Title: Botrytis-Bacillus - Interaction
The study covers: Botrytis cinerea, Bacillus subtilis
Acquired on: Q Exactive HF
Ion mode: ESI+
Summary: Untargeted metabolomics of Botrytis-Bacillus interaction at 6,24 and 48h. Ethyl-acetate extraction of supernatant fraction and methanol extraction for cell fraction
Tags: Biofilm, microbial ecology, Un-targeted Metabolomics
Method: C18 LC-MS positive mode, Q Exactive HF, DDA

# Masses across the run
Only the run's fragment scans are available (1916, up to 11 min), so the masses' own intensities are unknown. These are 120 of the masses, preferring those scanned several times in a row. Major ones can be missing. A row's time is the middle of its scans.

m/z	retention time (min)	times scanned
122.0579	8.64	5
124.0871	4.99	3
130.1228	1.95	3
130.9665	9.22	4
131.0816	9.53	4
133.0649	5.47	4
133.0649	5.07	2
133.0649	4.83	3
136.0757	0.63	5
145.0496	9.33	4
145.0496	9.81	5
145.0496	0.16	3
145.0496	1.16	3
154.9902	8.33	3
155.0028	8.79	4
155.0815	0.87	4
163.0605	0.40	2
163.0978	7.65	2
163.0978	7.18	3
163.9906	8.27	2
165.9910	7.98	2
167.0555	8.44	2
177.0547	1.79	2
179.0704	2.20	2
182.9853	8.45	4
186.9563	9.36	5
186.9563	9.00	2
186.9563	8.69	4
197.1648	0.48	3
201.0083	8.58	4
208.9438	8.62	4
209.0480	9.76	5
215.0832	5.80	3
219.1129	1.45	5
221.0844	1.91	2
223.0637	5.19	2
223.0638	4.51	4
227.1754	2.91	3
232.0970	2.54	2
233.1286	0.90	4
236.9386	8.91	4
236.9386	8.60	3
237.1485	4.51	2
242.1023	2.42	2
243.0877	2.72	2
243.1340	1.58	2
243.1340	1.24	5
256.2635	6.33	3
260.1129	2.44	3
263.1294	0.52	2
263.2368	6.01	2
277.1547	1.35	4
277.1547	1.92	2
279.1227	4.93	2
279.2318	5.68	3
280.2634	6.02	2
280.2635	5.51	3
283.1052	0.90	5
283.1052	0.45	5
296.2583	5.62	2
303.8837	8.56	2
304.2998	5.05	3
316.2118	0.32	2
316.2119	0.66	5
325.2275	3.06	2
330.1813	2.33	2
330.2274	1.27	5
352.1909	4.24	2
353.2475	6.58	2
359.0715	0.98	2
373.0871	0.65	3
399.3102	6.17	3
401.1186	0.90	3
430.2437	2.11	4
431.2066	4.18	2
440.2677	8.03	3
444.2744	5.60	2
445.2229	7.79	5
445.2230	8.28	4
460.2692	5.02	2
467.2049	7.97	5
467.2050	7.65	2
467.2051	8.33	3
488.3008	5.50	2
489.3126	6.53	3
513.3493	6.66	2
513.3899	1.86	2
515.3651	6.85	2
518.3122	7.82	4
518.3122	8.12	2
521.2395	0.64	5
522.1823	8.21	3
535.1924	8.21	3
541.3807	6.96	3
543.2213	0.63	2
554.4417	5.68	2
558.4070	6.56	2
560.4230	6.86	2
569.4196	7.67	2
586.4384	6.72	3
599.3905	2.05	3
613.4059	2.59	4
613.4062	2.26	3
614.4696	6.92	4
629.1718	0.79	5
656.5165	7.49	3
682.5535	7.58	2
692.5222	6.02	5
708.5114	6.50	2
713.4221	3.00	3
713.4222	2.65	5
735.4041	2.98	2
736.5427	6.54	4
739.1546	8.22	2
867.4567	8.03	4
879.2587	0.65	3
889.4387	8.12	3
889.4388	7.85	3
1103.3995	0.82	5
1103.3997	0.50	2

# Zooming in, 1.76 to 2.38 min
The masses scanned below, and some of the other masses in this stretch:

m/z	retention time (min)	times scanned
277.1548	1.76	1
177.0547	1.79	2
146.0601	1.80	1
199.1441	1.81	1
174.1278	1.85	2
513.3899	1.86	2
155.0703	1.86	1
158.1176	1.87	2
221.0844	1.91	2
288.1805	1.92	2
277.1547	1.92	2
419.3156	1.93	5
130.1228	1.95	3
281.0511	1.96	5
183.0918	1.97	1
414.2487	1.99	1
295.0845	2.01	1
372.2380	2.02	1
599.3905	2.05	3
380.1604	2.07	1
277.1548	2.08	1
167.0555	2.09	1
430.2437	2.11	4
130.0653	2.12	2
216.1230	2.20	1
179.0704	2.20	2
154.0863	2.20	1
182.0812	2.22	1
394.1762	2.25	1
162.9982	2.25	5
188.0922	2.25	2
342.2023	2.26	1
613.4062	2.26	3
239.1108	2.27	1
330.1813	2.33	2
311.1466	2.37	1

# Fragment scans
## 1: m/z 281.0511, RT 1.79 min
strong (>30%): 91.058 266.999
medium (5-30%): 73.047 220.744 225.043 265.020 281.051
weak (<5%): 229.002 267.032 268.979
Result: Likely siloxane background ion. Estimated probability 0.95.

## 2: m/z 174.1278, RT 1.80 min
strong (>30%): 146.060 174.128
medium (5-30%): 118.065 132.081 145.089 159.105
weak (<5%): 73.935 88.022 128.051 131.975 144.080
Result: The ion is C12H16N+. A better scan would help confirm this.

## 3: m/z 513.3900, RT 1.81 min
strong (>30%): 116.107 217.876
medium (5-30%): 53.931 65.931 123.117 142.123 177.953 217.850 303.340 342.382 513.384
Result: Best ion formula, uncertain: C28H53N2O6+. Estimated probability 0.72.
Chance of each structure for C28H52N2O6 [M+H]+:
CCCON1C(C)(C)CC(OC(=O)CCC(=O)OC2CC(C)(C)N(OCCC)C(C)(C)C2)CC1(C)C 0.23
CC(C)ON1C(C)(C)CC(OC(=O)CCC(=O)OC2CC(C)(C)N(OC(C)C)C(C)(C)C2)CC1(C)C 0.12
none of these 0.65
Fragment ions:
142.123 C8H16NO+
123.117 C9H15+
116.107 C6H14NO+

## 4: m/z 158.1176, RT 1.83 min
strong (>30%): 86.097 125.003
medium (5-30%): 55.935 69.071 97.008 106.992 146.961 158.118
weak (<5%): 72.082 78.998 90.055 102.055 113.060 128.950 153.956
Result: The ion is C8H16NO2+. Possibly formed in the source. Estimated probability 0.98.
Fragment ions:
158.118 C8H16NO2+ (precursor)
86.097 C5H12N+ loss of C3H4O2
69.071 C5H9+ loss of C3H7NO2

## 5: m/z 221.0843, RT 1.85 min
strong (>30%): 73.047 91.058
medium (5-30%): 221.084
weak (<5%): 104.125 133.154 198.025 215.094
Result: Likely metal adduct ion. A better scan would help confirm this. Estimated probability 0.95.

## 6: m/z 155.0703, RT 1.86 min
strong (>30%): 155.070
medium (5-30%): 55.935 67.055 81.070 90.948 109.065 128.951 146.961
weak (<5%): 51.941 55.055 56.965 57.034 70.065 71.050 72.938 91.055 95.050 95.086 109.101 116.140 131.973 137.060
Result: Losses from the precursor: H2O to 137.060, CH2O2 to 109.065, C2H4O2 to 95.050, C2H2O3 to 81.070. Fragments with one fitting formula: 137.060 C8H9O2+, 109.065 C7H9O+, 95.086 C7H11+, 95.050 C6H7O+, 91.055 C7H7+, 81.070 C6H9+, 71.050 C4H7O+. No confident formula. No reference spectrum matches.

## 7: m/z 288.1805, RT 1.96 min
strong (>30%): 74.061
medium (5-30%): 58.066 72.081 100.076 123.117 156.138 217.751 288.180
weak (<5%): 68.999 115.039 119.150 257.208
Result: Likely formula C14H25NO5 ([M+H]+, ion C14H26NO5+). Estimated probability 0.99.
Chance of each structure for C14H25NO5 [M+H]+:
COC(=O)CCC(=O)OC1CC(C)(C)N(O)C(C)(C)C1 0.16
CC1(C)CC(OC(=O)CCCC(=O)O)CC(C)(C)N1O (in silico) 0.11
CC(CC(=O)O)C(=O)OC1CC(C)(C)N(O)C(C)(C)C1 0.04
none of these 0.69
Fragment ions:
288.180 C14H26NO5+ (precursor)
156.138 C9H18NO+ loss of C5H8O4
123.117 C9H15+ loss of C5H11NO5
100.076 C5H10NO+ loss of C9H16O4
74.061 C3H8NO+
72.081 C4H10N+
58.066 C3H8N+

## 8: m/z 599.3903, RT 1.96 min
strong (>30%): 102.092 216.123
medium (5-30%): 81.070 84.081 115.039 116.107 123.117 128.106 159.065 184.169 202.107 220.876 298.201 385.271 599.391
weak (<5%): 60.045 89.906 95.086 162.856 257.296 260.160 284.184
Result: Fragments with one fitting formula: 123.117 C9H15+, 116.107 C6H14NO+, 115.039 C5H7O3+, 102.092 C5H12NO+, 84.081 C5H10N+, 81.070 C6H9+. No confident formula. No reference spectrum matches.

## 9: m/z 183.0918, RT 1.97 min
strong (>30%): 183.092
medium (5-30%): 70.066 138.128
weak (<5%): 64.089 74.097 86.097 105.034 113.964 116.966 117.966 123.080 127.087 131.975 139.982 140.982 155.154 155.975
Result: Best ion formula, uncertain: C12H11N2+. Possibly formed in the source.

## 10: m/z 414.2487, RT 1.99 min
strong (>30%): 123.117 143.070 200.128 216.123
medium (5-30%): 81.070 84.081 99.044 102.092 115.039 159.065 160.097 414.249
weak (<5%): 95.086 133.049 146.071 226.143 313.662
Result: Best ion formula, uncertain: C21H36NO7+. Estimated probability 0.64.
Fragment ions:
414.249 C21H36NO7+ (precursor)
216.123 C10H18NO4+ loss of C11H18O3
200.128 C10H18NO3+
160.097 C7H14NO3+
159.065 C7H11O4+
143.070 C7H11O3+
123.117 C9H15+
115.039 C5H7O3+
102.092 C5H12NO+
99.044 C5H7O2+
84.081 C5H10N+
81.070 C6H9+

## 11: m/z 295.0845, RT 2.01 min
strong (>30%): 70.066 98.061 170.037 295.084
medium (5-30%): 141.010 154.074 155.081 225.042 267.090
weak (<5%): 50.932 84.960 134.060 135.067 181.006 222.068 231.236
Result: Likely formula C14H15ClN2O3 ([M+H]+, ion C14H16ClN2O3+). Estimated probability 0.98.
Chance of each structure for C14H15ClN2O3 [M+H]+:
Cyclo(Pro-3-chloro-Tyr), O=C1NC(Cc2ccc(O)c(Cl)c2)C(=O)N2CCCC12 0.49
none of these 0.51
Fragment ions:
295.084 C14H16ClN2O3+ (precursor)
267.090 C13H16ClN2O2+ loss of CO
170.037 C8H9ClNO+ loss of C6H7NO2
155.081 C7H11N2O2+ loss of C7H5ClO
154.074 C7H10N2O2+•
141.010 C7H6ClO+ loss of C7H10N2O2
98.061 C5H8NO+ loss of C9H8ClNO2
70.066 C4H8N+

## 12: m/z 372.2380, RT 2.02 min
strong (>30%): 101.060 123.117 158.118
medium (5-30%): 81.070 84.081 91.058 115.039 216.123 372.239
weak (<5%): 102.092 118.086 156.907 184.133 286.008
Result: Tentative formulas, best first: C19H34NO6+, score 0.89. Under C19H34NO6+: fragments: 216.123 C10H18NO4+, 158.118 C8H16NO2+, 123.117 C9H15+, 118.086 C5H12NO2+, 115.039 C5H7O3+, 102.092 C5H12NO+, 101.060 C5H9O2+, 84.081 C5H10N+, 81.070 C6H9+. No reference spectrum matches.

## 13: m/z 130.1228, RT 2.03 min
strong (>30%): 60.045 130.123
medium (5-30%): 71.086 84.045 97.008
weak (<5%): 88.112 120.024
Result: Likely formula C7H15NO ([M+H]+, ion C7H16NO+). Estimated probability 0.96.
Chance of each structure for C7H15NO [M+H]+:
N-(2-methylbutyl)acetamide, CCC(C)CNC(C)=O 0.11
N-pentylacetamide, CCCCCNC(C)=O 0.09
N-(3-Methylbutyl)acetamide, CC(=O)NCCC(C)C 0.07
none of these 0.73
Fragment ions:
130.123 C7H16NO+ (precursor)
71.086 C5H11+ loss of C2H5NO
60.045 C2H6NO+ loss of C5H10

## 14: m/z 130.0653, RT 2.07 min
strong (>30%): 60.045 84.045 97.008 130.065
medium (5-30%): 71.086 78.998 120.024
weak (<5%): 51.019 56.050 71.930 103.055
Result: Best ion formula, uncertain: C9H8N+. A better scan would help confirm this. Much of the strong signal is not assigned to this ion.

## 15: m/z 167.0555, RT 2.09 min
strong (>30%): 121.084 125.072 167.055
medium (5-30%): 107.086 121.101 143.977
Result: Likely inorganic or metal-containing ion. A better scan would help confirm this. Estimated probability 0.78.

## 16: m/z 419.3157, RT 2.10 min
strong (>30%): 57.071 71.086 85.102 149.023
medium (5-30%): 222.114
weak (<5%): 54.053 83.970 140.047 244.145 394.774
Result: Likely formula C26H42O4 ([M+H]+, ion C26H43O4+). Estimated probability 0.97. Class: Benzene and substituted derivatives.
Fragment ions:
149.023 C8H5O3+
85.102 C6H13+
71.086 C5H11+
57.071 C4H9+

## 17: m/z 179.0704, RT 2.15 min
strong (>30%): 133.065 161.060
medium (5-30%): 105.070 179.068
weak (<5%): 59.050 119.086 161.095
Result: Tentatively 4-Methoxycinnamic acid, COc1ccc(C=CC(=O)O)cc1 (C10H10O3, [M+H]+). Estimated probability 0.67.
Chance of each structure for C10H10O3 [M+H]+:
4-Methoxycinnamic acid, COc1ccc(C=CC(=O)O)cc1 0.67
none of these 0.33
Fragment ions:
161.060 C10H9O2+ loss of H2O
133.065 C9H9O+ loss of CH2O2
105.070 C8H9+ loss of C2H2O3
59.050 C3H7O+ loss of C7H4O2

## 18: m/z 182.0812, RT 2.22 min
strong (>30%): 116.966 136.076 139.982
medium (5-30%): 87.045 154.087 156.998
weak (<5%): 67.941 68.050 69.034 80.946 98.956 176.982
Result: The ion is C9H12NO3+. A better scan would help confirm this. Much of the strong signal is not assigned to this ion.

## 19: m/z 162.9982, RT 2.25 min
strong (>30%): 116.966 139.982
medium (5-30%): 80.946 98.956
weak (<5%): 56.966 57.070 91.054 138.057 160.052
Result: Likely inorganic or metal-containing ion. Estimated probability 0.80.

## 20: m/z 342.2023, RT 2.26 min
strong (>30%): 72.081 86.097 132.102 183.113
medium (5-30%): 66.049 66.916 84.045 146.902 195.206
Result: Likely formula C16H27N3O5 ([M+H]+, ion C16H28N3O5+). Estimated probability 0.81.
Chance of each structure for C16H27N3O5 [M+H]+:
CC(C)CC(NC(=O)C(NC(=O)C1CCC(=O)N1)C(C)C)C(=O)O (in silico) 0.09
CCC(C)C(NC(=O)C(NC(=O)C1CCC(=O)N1)C(C)C)C(=O)O (in silico) 0.04
none of these 0.87
Fragment ions:
183.113 C9H15N2O2+ loss of C7H13NO3
132.102 C6H14NO2+
86.097 C5H12N+
84.045 C4H6NO+
72.081 C4H10N+

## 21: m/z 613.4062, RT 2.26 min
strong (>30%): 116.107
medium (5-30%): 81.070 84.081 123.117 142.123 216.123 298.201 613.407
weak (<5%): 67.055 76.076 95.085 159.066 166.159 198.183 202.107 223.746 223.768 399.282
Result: Best ion formula, uncertain: C32H57N2O9+. Estimated probability 0.78.
Fragment ions:
613.407 C32H57N2O9+ (precursor)
216.123 C10H18NO4+
166.159 C11H20N+
159.066 C7H11O4+
142.123 C8H16NO+
123.117 C9H15+
116.107 C6H14NO+
84.081 C5H10N+
81.070 C6H9+

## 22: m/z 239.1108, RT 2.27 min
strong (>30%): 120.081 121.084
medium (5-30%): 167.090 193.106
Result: The ion is C12H16NO4+. What was isolated is the M+1 isotope of that ion.

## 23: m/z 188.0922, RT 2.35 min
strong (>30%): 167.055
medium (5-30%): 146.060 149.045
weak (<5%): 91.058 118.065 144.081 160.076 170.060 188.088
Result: Likely siloxane background ion. Estimated probability 0.95.

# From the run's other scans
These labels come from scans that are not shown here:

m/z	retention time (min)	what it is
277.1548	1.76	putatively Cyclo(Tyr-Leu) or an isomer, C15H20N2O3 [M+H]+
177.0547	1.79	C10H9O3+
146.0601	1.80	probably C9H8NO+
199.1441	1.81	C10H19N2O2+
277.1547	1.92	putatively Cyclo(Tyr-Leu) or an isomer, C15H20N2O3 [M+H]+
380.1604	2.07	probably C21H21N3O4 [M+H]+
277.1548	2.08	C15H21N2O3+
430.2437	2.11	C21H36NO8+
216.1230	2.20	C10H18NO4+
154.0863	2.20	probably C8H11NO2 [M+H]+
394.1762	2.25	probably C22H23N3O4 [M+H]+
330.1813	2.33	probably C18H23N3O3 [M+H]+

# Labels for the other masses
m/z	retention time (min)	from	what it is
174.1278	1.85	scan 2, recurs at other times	probably C12H16N+ (perhaps background, or a peak's tail)
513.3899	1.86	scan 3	tentatively C28H53N2O6+
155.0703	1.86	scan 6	unknown
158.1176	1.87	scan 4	probably C8H16NO2+
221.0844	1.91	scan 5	probably a metal adduct ion
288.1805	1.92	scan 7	probably C14H25NO5 [M+H]+
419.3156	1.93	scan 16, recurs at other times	probably C26H42O4 [M+H]+ (perhaps background, or a peak's tail)
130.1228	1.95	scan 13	probably C7H15NO [M+H]+
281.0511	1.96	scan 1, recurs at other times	probably a siloxane background ion (perhaps background, or a peak's tail)
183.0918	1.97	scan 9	tentatively C12H11N2+
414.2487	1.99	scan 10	tentatively C21H36NO7+
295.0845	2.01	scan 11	probably C14H15ClN2O3 [M+H]+
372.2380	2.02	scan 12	unknown
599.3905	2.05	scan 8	unknown
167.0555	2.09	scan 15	probably an inorganic or metal-containing ion
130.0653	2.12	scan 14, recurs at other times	tentatively C9H8N+ (the spectrum may be mixed) (perhaps background, or a peak's tail)
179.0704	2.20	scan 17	tentatively 4-Methoxycinnamic acid, C10H10O3 [M+H]+
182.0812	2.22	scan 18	probably C9H12NO3+ (the spectrum may be mixed)
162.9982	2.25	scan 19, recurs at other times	probably an inorganic or metal-containing ion (perhaps background, or a peak's tail)
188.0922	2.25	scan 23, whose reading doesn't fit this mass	unknown
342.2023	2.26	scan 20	probably C16H27N3O5 [M+H]+
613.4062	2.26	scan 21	tentatively C32H57N2O9+
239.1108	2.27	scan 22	perhaps an isotope peak of C12H16NO4+
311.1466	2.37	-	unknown